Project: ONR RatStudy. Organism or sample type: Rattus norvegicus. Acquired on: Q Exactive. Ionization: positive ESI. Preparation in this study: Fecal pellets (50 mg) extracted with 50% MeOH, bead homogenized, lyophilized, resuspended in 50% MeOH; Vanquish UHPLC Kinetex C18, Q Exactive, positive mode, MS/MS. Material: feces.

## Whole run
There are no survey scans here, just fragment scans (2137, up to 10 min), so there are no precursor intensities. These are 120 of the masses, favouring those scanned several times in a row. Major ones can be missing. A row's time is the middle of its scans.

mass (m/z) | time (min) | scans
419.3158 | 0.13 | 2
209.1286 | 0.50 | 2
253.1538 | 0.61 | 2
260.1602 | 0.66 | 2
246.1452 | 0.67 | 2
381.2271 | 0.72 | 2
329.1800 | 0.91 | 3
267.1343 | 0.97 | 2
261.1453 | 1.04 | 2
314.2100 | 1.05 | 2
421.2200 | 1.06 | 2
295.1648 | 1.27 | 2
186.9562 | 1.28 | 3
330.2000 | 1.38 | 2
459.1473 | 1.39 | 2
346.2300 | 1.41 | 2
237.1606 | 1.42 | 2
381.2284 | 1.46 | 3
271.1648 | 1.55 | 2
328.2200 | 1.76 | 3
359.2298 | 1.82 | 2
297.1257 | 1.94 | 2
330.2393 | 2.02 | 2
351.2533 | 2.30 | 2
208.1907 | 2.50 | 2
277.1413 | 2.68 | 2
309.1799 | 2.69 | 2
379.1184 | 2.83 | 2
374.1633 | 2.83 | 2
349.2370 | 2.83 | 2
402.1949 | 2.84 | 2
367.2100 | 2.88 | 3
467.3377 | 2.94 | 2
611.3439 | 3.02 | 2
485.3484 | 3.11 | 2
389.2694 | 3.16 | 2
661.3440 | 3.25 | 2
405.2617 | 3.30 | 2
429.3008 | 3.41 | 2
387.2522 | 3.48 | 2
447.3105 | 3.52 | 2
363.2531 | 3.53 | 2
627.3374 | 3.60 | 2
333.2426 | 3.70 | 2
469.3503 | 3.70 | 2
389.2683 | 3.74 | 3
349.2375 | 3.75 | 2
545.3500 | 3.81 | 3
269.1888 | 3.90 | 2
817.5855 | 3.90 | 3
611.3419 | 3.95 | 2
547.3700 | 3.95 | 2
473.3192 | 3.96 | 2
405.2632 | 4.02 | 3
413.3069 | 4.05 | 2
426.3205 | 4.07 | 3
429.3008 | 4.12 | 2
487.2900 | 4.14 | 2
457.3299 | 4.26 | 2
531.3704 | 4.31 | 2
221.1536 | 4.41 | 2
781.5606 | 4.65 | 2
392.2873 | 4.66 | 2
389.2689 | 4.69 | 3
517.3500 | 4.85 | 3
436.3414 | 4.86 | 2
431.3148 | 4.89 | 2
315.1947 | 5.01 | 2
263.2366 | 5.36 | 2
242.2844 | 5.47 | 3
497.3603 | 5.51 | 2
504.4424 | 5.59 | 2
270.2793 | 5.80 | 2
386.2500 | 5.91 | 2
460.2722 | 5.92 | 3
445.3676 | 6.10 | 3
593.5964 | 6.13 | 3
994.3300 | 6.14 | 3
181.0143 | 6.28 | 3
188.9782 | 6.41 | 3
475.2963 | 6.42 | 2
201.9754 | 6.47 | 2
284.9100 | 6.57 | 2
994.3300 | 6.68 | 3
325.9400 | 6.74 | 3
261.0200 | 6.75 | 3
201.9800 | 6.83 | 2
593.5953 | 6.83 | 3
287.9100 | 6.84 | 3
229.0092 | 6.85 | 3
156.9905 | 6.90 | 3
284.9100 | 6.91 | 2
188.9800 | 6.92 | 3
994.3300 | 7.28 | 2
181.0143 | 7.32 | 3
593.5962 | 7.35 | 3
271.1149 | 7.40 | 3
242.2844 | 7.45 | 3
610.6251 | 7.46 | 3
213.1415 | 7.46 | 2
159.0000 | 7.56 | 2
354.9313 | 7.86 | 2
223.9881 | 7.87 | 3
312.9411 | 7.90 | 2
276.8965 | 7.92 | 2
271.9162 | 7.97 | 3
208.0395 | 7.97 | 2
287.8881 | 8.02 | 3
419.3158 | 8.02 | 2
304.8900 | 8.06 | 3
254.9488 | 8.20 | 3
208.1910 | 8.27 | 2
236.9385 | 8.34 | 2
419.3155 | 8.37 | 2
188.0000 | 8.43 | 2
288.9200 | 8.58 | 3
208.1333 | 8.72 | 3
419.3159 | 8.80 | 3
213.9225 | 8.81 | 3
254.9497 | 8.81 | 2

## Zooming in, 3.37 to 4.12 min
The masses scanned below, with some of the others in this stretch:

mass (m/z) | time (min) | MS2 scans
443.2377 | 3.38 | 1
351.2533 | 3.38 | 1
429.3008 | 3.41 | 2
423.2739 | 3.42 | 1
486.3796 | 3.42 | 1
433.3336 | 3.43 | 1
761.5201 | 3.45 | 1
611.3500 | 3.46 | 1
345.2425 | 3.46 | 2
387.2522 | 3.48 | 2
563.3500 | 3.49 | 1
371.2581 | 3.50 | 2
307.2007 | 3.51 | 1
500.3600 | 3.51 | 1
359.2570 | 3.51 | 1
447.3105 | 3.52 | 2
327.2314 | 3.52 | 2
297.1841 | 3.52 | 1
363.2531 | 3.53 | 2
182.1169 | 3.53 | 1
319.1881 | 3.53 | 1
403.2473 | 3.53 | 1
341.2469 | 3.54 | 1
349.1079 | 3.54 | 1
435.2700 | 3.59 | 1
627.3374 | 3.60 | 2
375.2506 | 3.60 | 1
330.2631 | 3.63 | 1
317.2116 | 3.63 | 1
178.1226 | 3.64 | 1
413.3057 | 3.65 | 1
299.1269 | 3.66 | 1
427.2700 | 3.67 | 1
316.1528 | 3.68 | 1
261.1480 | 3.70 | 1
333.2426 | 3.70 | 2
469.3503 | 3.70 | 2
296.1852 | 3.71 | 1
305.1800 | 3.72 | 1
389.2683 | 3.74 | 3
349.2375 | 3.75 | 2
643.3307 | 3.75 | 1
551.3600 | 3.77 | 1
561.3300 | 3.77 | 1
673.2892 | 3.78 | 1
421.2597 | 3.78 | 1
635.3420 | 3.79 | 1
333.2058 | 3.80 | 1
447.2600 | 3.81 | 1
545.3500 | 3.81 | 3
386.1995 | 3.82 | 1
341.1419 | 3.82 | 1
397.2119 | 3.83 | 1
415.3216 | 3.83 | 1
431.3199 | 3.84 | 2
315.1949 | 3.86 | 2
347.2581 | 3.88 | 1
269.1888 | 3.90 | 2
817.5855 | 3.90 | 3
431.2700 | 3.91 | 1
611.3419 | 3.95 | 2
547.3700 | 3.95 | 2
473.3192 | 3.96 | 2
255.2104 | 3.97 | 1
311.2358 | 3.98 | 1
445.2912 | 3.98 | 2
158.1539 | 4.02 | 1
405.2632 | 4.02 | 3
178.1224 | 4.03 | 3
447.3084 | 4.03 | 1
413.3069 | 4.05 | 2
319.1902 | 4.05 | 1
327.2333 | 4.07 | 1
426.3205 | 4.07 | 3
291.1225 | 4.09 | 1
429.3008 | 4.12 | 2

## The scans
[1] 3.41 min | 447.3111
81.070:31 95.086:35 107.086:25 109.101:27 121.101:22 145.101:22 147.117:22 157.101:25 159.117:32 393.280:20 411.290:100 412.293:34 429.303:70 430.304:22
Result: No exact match. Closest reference: cholic acid, CC(CCC(=O)O)C1CCC2C3C(O)CC4CC(O)CCC4(C)C3CC(O)C12C ([M+H-H2O]+ 391.2843), shifted by +56.0262 (+C3H4O). That gives C27H43O5+. The scaffold is a hypothesis.
Annotated peaks: 81.070: C6H9+; 95.086: C7H11+; 107.086: C8H11+; 109.101: C8H13+; 121.101: C9H13+; 145.101: C11H13+; 147.117: C11H15+; 157.101: C12H13+; 159.117: C12H15+; 393.280: C27H37O2+ (3 H2O lost); 411.290: C27H39O3+ (2 H2O lost); 429.303: C27H41O4+ (H2O lost)

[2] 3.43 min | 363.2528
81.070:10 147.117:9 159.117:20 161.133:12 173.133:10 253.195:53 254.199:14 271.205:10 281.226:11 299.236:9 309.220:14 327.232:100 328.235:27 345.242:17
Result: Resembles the [M+H-H2O]+ spectrum of Muricholic acid (CC(CCC(=O)O)C1CCC2C3C(O)C(O)C4CC(O)CCC4(C)C3CCC12C, m/z 391.2843); the precursor differs by -C2H4. Ion formula C22H35O4+. The link is tentative.
Annotated peaks: 81.070: C6H9+; 147.117: C11H15+; 159.117: C12H15+; 161.133: C12H17+; 173.133: C13H17+; 281.226: C21H29+; 309.220: C22H29O+ (3 H2O lost); 327.232: C22H31O2+ (2 H2O lost); 345.242: C22H33O3+ (H2O lost)

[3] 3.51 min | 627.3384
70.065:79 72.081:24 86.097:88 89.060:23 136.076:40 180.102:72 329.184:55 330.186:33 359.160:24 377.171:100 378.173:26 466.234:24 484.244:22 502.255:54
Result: Ion C33H47N4O8+, likely [M+H]+ of C33H46N4O8; structure open. Class: Tetrapyrroles and derivatives.
Annotated peaks: 70.065: C4H8N+; 72.081: C4H10N+; 86.097: C5H12N+; 136.076: C8H10NO+; 180.102: C10H14NO2+; 359.160: C19H23N2O5+; 377.171: C19H25N2O6+; 466.234: C26H32N3O5+; 484.244: C26H34N3O6+; 502.255: C26H36N3O7+

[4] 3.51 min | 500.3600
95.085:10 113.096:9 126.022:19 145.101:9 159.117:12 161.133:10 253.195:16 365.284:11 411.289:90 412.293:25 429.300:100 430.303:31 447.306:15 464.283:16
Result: [M+NH4]+ of C27H46O7; a weak lead is CC(CCC(=O)C(O)C(O)CO)C1CCC2C3C(O)CC4CC(O)CCC4(C)C3CC(O)C12C or something close to it. Class: Steroids and steroid derivatives.
Annotated peaks: 95.085: C7H11+; 113.096: C7H13O+; 145.101: C11H13+; 159.117: C12H15+; 161.133: C12H17+; 253.195: C19H25+; 365.284: C26H37O+; 411.289: C27H39O3+; 429.300: C27H41O4+

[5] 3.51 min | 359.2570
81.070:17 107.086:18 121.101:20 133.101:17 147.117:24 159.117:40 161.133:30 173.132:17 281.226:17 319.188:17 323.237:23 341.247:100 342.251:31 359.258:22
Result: Ion C23H35O3+, likely [M+H-2H2O]+ of C23H38O5; structure open. Class: Steroids and steroid derivatives.
Annotated peaks: 81.070: C6H9+; 107.086: C8H11+; 121.101: C9H13+; 133.101: C10H13+; 147.117: C11H15+; 159.117: C12H15+; 161.133: C12H17+; 173.132: C13H17+; 281.226: C21H29+ (C2H6O3 lost); 323.237: C23H31O+ (2 H2O lost); 341.247: C23H33O2+ (H2O lost); 359.258: precursor
Ranked candidates: Norhyocholic acid, CC(CC(=O)O)C1CCC2C3C(O)C(O)C4CC(O)CCC4(C)C3CCC12C as [M+H-2H2O]+ 0.37; CC12CCC(O)CC1=CCC1C2CCC2(C)C(C3COC(=O)C3)CCC12 as [M+H]+ 0.13; Noravicholic acid, CC(CC(=O)O)C1C(O)CC2C3C(O)CC4CC(O)CCC4(C)C3CCC21C as [M+H-2H2O]+ 0.11; CC12CCC(O)CC1=CCC1C2CCC2(C)C(C3CCC(=O)O3)CCC12 as [M+H]+ 0.06; none of these 0.33

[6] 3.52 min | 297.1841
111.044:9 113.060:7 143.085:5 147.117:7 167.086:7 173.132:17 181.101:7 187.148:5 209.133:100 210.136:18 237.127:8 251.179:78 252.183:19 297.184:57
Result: Ion formula C20H25O2+; adduct and structure open.
Annotated peaks: 111.044: C6H7O2+; 113.060: C6H9O2+; 143.085: C11H11+; 147.117: C11H15+; 167.086: C13H11+; 173.132: C13H17+; 181.101: C14H13+; 187.148: C14H19+; 209.133: C16H17+ (C4H8O2 lost); 237.127: C17H17O+ (C3H8O lost); 251.179: C19H23+ (CH2O2 lost); 297.184: precursor

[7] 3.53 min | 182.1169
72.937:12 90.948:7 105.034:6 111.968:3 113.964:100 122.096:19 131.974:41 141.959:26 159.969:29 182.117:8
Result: Ion formula C10H16NO2+; adduct and structure open. A better scan would help confirm this. Some main peaks are unassigned, so the spectrum may be mixed.

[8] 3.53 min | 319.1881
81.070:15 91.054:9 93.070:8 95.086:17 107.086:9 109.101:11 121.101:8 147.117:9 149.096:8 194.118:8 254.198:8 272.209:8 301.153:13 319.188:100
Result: Tentative composition C17H28NaO4+.
Annotated peaks: 81.070: C6H9+; 91.054: C7H7+; 93.070: C7H9+; 95.086: C7H11+; 107.086: C8H11+; 109.101: C8H13+; 121.101: C9H13+; 147.117: C11H15+; 149.096: C10H13O+; 319.188: precursor

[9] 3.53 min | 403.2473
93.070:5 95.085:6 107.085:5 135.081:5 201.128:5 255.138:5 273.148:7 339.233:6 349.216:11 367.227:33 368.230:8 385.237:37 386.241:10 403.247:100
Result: Ion C24H35O5+, likely [M+H]+ of C24H34O5; structure open. A better scan would help confirm this.
Annotated peaks: 93.070: C7H9+; 95.085: C7H11+; 107.085: C8H11+; 135.081: C9H11O+; 201.128: C14H17O+; 255.138: C17H19O2+; 273.148: C17H21O3+; 339.233: C23H31O2+ (CH2O2 + H2O lost); 349.216: C24H29O2+ (3 H2O lost); 367.227: C24H31O3+ (2 H2O lost); 385.237: C24H33O4+ (H2O lost); 403.247: precursor
Ranked candidates for C24H34O5 [M+H]+: Lucidone A, CC(=O)C1CC(=O)C2(C)C3=C(C(=O)CC12C)C1(C)CCC(O)C(C)(C)C1CC3O 0.06; C=C1C2(C)CC3C4(C)CCC(=O)C(C)(C)C4CCC3(C)C1(C(=O)OC)C(=O)C2O 0.04; CC(CCC(=O)O)C1CCC2C3CC(=O)C4CC(=O)CCC4(C)C3CC(=O)C12C 0.04; none of these 0.86

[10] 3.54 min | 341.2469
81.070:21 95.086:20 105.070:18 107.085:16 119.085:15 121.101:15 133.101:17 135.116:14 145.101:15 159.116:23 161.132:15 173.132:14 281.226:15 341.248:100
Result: Ion formula C23H33O2+; adduct and structure open. Class: Steroids and steroid derivatives.
Annotated peaks: 81.070: C6H9+; 95.086: C7H11+; 105.070: C8H9+; 107.085: C8H11+; 119.085: C9H11+; 121.101: C9H13+; 133.101: C10H13+; 135.116: C10H15+; 145.101: C11H13+; 159.116: C12H15+; 161.132: C12H17+; 173.132: C13H17+; 281.226: C21H29+ (C2H4O2 lost); 341.248: precursor

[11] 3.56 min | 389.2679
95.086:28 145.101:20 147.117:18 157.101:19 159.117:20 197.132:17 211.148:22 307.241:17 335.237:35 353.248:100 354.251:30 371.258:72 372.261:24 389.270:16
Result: Ion formula C24H37O4+; adduct and structure open. Class: Steroids and steroid derivatives.
Annotated peaks: 95.086: C7H11+; 145.101: C11H13+; 147.117: C11H15+; 157.101: C12H13+; 159.117: C12H15+; 197.132: C15H17+; 211.148: C16H19+; 307.241: C23H31+; 335.237: C24H31O+ (3 H2O lost); 353.248: C24H33O2+ (2 H2O lost); 371.258: C24H35O3+ (H2O lost); 389.270: precursor

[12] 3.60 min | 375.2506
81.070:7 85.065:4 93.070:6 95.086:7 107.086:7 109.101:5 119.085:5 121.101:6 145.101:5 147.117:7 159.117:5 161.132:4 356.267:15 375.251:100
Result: Tentative composition C23H35O4+. A better scan would help confirm this.
Annotated peaks: 81.070: C6H9+; 85.065: C5H9O+; 93.070: C7H9+; 95.086: C7H11+; 107.086: C8H11+; 109.101: C8H13+; 119.085: C9H11+; 121.101: C9H13+; 145.101: C11H13+; 147.117: C11H15+; 159.117: C12H15+; 161.132: C12H17+; 375.251: precursor
Ranked candidates for C23H34O4 [M+H]+: Rostafuroxin, CC12CCC(O)CC1CCC1C2CCC2(C)C(O)(c3ccoc3)CCC12O 0.13; Digitoxigenin, CC12CCC(O)CC1CCC1C2CCC2(C)C(C3=CC(=O)OC3)CCC12O 0.12; none of these 0.75

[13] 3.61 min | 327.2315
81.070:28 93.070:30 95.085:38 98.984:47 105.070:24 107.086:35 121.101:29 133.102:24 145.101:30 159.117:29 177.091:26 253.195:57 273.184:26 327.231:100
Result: Ion formula C22H31O2+; adduct and structure open.
Annotated peaks: 81.070: C6H9+; 93.070: C7H9+; 95.085: C7H11+; 105.070: C8H9+; 107.086: C8H11+; 121.101: C9H13+; 133.102: C10H13+; 145.101: C11H13+; 159.117: C12H15+; 177.091: C11H13O2+; 253.195: C19H25+ (C3H6O2 lost); 273.184: C18H25O2+ (C4H6 lost); 327.231: precursor

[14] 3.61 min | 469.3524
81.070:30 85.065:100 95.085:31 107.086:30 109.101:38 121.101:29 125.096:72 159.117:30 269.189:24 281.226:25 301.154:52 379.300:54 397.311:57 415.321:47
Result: Ion C27H49O6+, likely [M+H]+ of C27H48O6; structure open. Class: Steroids and steroid derivatives. A better scan would help confirm this.
Annotated peaks: 81.070: C6H9+; 85.065: C5H9O+; 95.085: C7H11+; 107.086: C8H11+; 109.101: C8H13+; 121.101: C9H13+; 125.096: C8H13O+; 159.117: C12H15+; 379.300: C27H39O+; 397.311: C27H41O2+; 415.321: C27H43O3+ (3 H2O lost)

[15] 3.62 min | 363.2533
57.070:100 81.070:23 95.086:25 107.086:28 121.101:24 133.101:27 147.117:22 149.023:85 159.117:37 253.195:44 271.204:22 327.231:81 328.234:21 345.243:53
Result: Ion formula C22H35O4+; adduct and structure open. Class: Steroids and steroid derivatives.
Annotated peaks: 57.070: C4H9+; 81.070: C6H9+; 95.086: C7H11+; 107.086: C8H11+; 121.101: C9H13+; 133.101: C10H13+; 147.117: C11H15+; 149.023: C8H5O3+; 159.117: C12H15+; 253.195: C19H25+; 271.204: C19H27O+ (C3H8O3 lost); 327.231: C22H31O2+ (2 H2O lost); 345.243: C22H33O3+ (H2O lost)

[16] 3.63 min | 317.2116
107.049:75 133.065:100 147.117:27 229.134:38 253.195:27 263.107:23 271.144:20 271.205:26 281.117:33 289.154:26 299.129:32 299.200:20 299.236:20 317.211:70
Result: Ion formula C20H29O3+; adduct and structure open.
Annotated peaks: 107.049: C7H7O+; 133.065: C9H9O+; 147.117: C11H15+; 253.195: C19H25+ (CH2O2 + H2O lost); 271.205: C19H27O+ (CH2O2 lost); 299.200: C20H27O2+ (H2O lost); 317.211: precursor

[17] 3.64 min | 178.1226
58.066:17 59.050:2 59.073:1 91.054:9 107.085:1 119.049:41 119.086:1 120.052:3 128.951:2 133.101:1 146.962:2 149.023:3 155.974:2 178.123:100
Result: Ion formula C11H16NO+; adduct and structure open.
Annotated peaks: 58.066: C3H8N+; 59.050: C3H7O+; 91.054: C7H7+ (C4H9NO lost); 119.049: C8H7O+ (C3H9N lost); 178.123: precursor
Ranked candidates for C11H16NO [M]+: (3-formylphenyl)methyl-trimethylazanium, C[N+](C)(C)Cc1cccc(C=O)c1 0.31; (2-formylphenyl)methyl-trimethylazanium, C[N+](C)(C)Cc1ccccc1C=O 0.27; trimethyl(phenacyl)azanium, C[N+](C)(C)CC(=O)c1ccccc1 0.16; (4-formylphenyl)methyl-trimethylazanium, C[N+](C)(C)Cc1ccc(C=O)cc1 0.04; none of these 0.22

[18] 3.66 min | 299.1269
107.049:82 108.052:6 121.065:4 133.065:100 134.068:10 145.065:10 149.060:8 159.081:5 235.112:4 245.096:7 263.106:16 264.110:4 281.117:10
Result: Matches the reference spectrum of Enterolactone. Formula C18H18O4, ion [M+H]+, structure C(c1cccc(O)c1)C1C(=O)OCC1Cc1cccc(O)c1. Class: Lignans, neolignans and related compounds > Furanoid lignans.
Annotated peaks: 107.049: C7H7O+; 121.065: C8H9O+; 133.065: C9H9O+; 145.065: C10H9O+; 149.060: C9H9O2+; 159.081: C11H11O+; 235.112: C17H15O+ (CH2O2 + H2O lost); 245.096: C18H13O+ (3 H2O lost); 263.106: C18H15O2+ (2 H2O lost); 281.117: C18H17O3+ (H2O lost)

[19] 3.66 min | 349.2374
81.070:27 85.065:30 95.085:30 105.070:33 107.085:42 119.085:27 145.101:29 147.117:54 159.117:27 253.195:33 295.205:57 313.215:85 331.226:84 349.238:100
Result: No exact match. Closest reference: Alfaxalone, CC(=O)C1CCC2C3CCC4CC(O)CCC4(C)C3C(=O)CC12C ([M+H]+ 333.2424), shifted by +15.9949 (+O). So [M+H]+ of C21H32O4. The scaffold is a hypothesis.
Annotated peaks: 81.070: C6H9+; 85.065: C5H9O+; 95.085: C7H11+; 105.070: C8H9+; 107.085: C8H11+; 119.085: C9H11+; 145.101: C11H13+; 147.117: C11H15+; 159.117: C12H15+; 295.205: C21H27O+ (3 H2O lost); 313.215: C21H29O2+ (2 H2O lost); 331.226: C21H31O3+ (H2O lost); 349.238: precursor

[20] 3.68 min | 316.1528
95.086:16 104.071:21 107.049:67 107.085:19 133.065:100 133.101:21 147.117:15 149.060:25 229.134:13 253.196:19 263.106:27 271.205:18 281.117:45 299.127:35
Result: Appears at about the same time as scan 18, and together they fit one molecule, C18H18O4, as [M+H]+ there and [M+NH4]+ here. So this ion is probably C18H22NO4+.
Annotated peaks: 95.086: C7H11+; 107.049: C7H7O+; 107.085: C8H11+; 133.065: C9H9O+; 133.101: C10H13+; 147.117: C11H15+; 149.060: C9H9O2+; 263.106: C18H15O2+ (2 H2O + NH3 lost); 281.117: C18H17O3+ (H2O + NH3 lost); 299.127: C18H19O4+ (NH3 lost)

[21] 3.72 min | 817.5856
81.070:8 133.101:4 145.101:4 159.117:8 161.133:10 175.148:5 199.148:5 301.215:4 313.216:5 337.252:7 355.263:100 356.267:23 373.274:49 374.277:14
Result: Ion formula C48H81O10+; adduct and structure open. Class: Steroids and steroid derivatives.
Annotated peaks: 81.070: C6H9+; 133.101: C10H13+; 159.117: C12H15+; 161.133: C12H17+; 175.148: C13H19+; 199.148: C15H19+; 313.216: C21H29O2+; 337.252: C24H33O+; 355.263: C24H35O2+; 373.274: C24H37O3+

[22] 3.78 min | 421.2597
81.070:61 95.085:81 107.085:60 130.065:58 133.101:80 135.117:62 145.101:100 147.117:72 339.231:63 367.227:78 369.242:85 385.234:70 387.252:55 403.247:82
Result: Ion formula C24H37O6+; adduct and structure open. Class: Steroids and steroid derivatives.
Annotated peaks: 81.070: C6H9+; 95.085: C7H11+; 107.085: C8H11+; 133.101: C10H13+; 135.117: C10H15+; 145.101: C11H13+; 147.117: C11H15+; 339.231: C23H31O2+; 367.227: C24H31O3+ (3 H2O lost); 403.247: C24H35O5+ (H2O lost)

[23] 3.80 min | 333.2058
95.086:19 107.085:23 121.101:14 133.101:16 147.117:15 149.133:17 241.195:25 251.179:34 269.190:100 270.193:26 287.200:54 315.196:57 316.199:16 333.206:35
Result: Ion C20H29O4+, likely [M+H]+ of C20H28O4; structure open.
Annotated peaks: 95.086: C7H11+; 107.085: C8H11+; 121.101: C9H13+; 133.101: C10H13+; 147.117: C11H15+; 149.133: C11H17+; 241.195: C18H25+ (C2H4O4 lost); 251.179: C19H23+; 269.190: C19H25O+ (CH2O2 + H2O lost); 287.200: C19H27O2+ (CH2O2 lost); 315.196: C20H27O3+ (H2O lost); 333.206: precursor

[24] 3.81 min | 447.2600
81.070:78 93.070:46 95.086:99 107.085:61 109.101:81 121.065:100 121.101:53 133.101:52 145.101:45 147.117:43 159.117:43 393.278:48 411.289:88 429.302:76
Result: Tentative composition C23H35N4O5+. The call may need more than this one scan.
Annotated peaks: 81.070: C6H9+; 93.070: C7H9+; 95.086: C7H11+; 107.085: C8H11+; 109.101: C8H13+; 121.065: C8H9O+; 121.101: C9H13+; 133.101: C10H13+; 145.101: C11H13+; 147.117: C11H15+; 159.117: C12H15+

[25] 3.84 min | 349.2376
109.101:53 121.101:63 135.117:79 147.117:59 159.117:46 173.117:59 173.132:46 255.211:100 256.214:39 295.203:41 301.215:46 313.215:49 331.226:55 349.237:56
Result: Ion C21H33O4+, likely [M+H]+ of C21H32O4; structure open.
Annotated peaks: 109.101: C8H13+; 121.101: C9H13+; 135.117: C10H15+; 147.117: C11H15+; 159.117: C12H15+; 173.117: C9H17O3+; 173.132: C13H17+; 255.211: C19H27+ (C2H6O4 lost); 301.215: C20H29O2+ (CH4O2 lost); 313.215: C21H29O2+ (2 H2O lost); 331.226: C21H31O3+ (H2O lost); 349.237: precursor

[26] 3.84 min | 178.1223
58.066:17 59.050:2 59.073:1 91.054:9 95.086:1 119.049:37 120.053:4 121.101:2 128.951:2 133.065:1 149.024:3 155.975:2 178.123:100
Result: Ion formula C11H16NO+; adduct and structure open.
Annotated peaks: 58.066: C3H8N+; 59.050: C3H7O+; 91.054: C7H7+ (C4H9NO lost); 119.049: C8H7O+ (C3H9N lost); 121.101: C9H13+ (C2H3NO lost); 178.123: precursor
Ranked candidates for C11H16NO [M]+: (3-formylphenyl)methyl-trimethylazanium, C[N+](C)(C)Cc1cccc(C=O)c1 0.31; (2-formylphenyl)methyl-trimethylazanium, C[N+](C)(C)Cc1ccccc1C=O 0.27; trimethyl(phenacyl)azanium, C[N+](C)(C)CC(=O)c1ccccc1 0.16; (4-formylphenyl)methyl-trimethylazanium, C[N+](C)(C)Cc1ccc(C=O)cc1 0.04; none of these 0.22

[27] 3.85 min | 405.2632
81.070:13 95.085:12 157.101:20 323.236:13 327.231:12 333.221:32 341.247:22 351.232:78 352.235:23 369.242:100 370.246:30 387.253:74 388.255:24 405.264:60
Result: Ion C24H37O5+, likely [M+H]+ of C24H36O5; structure open. Class: Steroids and steroid derivatives.
Annotated peaks: 81.070: C6H9+; 95.085: C7H11+; 157.101: C12H13+; 323.236: C23H31O+; 327.231: C22H31O2+ (C2H6O3 lost); 333.221: C24H29O+; 341.247: C23H33O2+ (CH2O2 + H2O lost); 351.232: C24H31O2+ (3 H2O lost); 369.242: C24H33O3+ (2 H2O lost); 387.253: C24H35O4+ (H2O lost); 405.264: precursor
Ranked candidates for C24H36O5 [M+H]+: 6,7-diketolithocholic acid, CC(CCC(=O)O)C1CCC2C3C(=O)C(=O)C4CC(O)CCC4(C)C3CCC12C 0.05; 3alpha,12alpha-Dihydroxy-6-oxo-5beta-chol-7-en-24-oic Acid, CC(CCC(=O)O)C1CCC2C3=CC(=O)C4CC(O)CCC4(C)C3CC(O)C21C 0.04; 2beta,3beta-Dihydroxy-6-oxo-5alpha-chol-7-en-24-oic acid, CC(CCC(=O)O)C1CCC2C3=CC(=O)C4CC(O)C(O)CC4(C)C3CCC21C 0.03; none of these 0.88

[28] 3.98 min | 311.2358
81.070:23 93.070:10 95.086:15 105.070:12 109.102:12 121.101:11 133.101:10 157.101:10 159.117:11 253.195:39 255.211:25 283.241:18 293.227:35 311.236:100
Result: Tentative composition C22H31O+.
Annotated peaks: 81.070: C6H9+; 93.070: C7H9+; 95.086: C7H11+; 105.070: C8H9+; 109.102: C8H13+; 121.101: C9H13+; 133.101: C10H13+; 157.101: C12H13+; 159.117: C12H15+; 253.195: C19H25+ (C3H6O lost); 255.211: C19H27+ (C3H4O lost); 283.241: C21H31+ (CO lost); 293.227: C22H29+ (H2O lost); 311.236: precursor
Ranked candidates: CC(C=O)C1CCC2C3=CC=C4CC(O)CCC4(C)C3CCC21C as [M+H-H2O]+ 0.29; CC(C=O)C1CCC2C3C(O)C=C4CC(O)CCC4(C)C3CCC12C as [M+H-2H2O]+ 0.06; CC(C(=O)O)C1CCC2C3CCC4=CCC=CC4(C)C3CCC12C as [M+H-H2O]+ 0.06; none of these 0.59

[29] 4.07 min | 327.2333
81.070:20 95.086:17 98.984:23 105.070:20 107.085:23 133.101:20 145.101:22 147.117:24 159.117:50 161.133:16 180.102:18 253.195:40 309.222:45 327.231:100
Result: Ion formula C22H31O2+; adduct and structure open.
Annotated peaks: 81.070: C6H9+; 95.086: C7H11+; 105.070: C8H9+; 107.085: C8H11+; 133.101: C10H13+; 145.101: C11H13+; 147.117: C11H15+; 159.117: C12H15+; 161.133: C12H17+; 253.195: C19H25+ (C3H6O2 lost); 309.222: C22H29O+ (H2O lost); 327.231: precursor

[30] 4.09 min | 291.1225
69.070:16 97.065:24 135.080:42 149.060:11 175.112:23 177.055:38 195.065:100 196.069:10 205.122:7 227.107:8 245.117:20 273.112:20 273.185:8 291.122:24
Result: Ion C16H19O5+, likely [M+H]+ of C16H18O5; structure open.
Annotated peaks: 69.070: C5H9+; 97.065: C6H9O+; 135.080: C9H11O+; 149.060: C9H9O2+; 175.112: C12H15O+; 177.055: C10H9O3+; 195.065: C10H11O4+ (C6H8O lost); 205.122: C13H17O2+ (C3H2O3 lost); 227.107: C15H15O2+ (CH2O2 + H2O lost); 245.117: C15H17O3+ (CH2O2 lost); 273.112: C16H17O4+ (H2O lost); 291.122: precursor

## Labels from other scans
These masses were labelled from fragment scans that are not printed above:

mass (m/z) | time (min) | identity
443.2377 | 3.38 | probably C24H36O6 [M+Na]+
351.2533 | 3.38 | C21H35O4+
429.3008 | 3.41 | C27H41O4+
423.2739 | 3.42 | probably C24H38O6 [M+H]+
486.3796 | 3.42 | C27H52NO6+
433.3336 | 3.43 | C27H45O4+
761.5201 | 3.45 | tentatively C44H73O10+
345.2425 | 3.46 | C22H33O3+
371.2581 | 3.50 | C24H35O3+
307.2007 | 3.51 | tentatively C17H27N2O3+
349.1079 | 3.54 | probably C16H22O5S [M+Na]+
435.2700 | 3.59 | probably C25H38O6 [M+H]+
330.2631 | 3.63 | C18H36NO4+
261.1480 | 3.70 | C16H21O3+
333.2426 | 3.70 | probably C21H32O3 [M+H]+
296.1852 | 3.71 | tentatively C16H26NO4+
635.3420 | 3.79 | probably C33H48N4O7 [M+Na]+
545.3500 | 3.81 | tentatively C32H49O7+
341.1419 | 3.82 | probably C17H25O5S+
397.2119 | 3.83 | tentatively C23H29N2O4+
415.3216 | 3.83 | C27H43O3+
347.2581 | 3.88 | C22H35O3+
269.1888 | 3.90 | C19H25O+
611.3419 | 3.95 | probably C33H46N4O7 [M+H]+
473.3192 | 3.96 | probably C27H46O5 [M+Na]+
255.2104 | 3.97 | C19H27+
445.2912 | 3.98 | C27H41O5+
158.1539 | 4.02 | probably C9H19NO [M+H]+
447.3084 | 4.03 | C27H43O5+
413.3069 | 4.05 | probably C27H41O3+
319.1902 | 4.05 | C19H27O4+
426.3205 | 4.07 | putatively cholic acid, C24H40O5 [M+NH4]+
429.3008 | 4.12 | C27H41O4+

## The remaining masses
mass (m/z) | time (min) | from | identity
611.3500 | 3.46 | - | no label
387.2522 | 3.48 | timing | probably [M+H-2H2O]+ of the molecule that gives 423.2739 (C24H38O6)
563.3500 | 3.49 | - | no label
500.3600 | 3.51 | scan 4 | tentatively CC(CCC(=O)C(O)C(O)CO)C1CCC2C3C(O)CC4CC(O)CCC4(C)C3CC(O)C12C or an isomer, C27H46O7 [M+NH4]+
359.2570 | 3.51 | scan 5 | probably C23H38O5 [M+H-2H2O]+
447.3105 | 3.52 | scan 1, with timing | probably [M+H-2H2O]+ of the molecule that gives 500.3600 (C27H46O7)
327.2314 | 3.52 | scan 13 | C22H31O2+
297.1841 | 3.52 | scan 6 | C20H25O2+
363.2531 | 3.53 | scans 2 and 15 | C22H35O4+
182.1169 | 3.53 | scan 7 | probably C10H16NO2+ (the spectrum may be mixed)
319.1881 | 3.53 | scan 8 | tentatively C17H28NaO4+
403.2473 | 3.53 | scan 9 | probably C24H34O5 [M+H]+
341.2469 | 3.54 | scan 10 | C23H33O2+
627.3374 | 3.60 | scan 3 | probably C33H46N4O8 [M+H]+
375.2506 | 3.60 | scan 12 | tentatively C23H35O4+
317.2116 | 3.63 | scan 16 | C20H29O3+
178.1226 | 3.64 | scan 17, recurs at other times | C11H16NO+ (perhaps background, or a peak's tail)
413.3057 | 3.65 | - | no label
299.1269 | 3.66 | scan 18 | putatively Enterolactone, C18H18O4 [M+H]+
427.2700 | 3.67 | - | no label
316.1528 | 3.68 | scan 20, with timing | probably [M+NH4]+ of the molecule that gives 299.1269 (putatively Enterolactone)
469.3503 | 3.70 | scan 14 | probably C27H48O6 [M+H]+
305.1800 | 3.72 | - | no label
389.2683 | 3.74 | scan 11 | C24H37O4+
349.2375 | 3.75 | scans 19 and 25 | probably C21H32O4 [M+H]+
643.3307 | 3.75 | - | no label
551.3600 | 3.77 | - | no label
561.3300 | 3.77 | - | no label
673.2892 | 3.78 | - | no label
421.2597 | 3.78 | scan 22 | C24H37O6+
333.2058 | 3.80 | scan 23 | probably C20H28O4 [M+H]+
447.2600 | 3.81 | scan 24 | tentatively C23H35N4O5+
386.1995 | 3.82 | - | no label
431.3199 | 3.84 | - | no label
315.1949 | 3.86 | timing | probably [M+H-H2O]+ of the molecule that gives 333.2058 (C20H28O4)
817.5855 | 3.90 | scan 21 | C48H81O10+
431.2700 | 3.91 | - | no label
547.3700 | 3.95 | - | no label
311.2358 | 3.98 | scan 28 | tentatively C22H31O+
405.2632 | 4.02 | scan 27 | probably C24H36O5 [M+H]+
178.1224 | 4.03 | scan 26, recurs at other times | C11H16NO+ (perhaps background, or a peak's tail)
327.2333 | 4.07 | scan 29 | C22H31O2+
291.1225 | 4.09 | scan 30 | probably C16H18O5 [M+H]+

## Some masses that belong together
- At 3.42 min, 2 masses probably come from one molecule, C24H38O6: 423.2739 [M+H]+ and 387.2522 [M+H-2H2O]+.
- At 3.51 min, 2 masses probably come from one molecule, tentatively CC(CCC(=O)C(O)C(O)CO)C1CCC2C3C(O)CC4CC(O)CCC4(C)C3CC(O)C12C or an isomer (C27H46O7): 500.3600 [M+NH4]+ and 447.3105 [M+H-2H2O]+.
- At 3.66 min, 2 masses probably come from one molecule, putatively Enterolactone (C18H18O4): 299.1269 [M+H]+ and 316.1528 [M+NH4]+.
- At 3.80 min, 2 masses probably come from one molecule, C20H28O4: 333.2058 [M+H]+ and 315.1949 [M+H-H2O]+.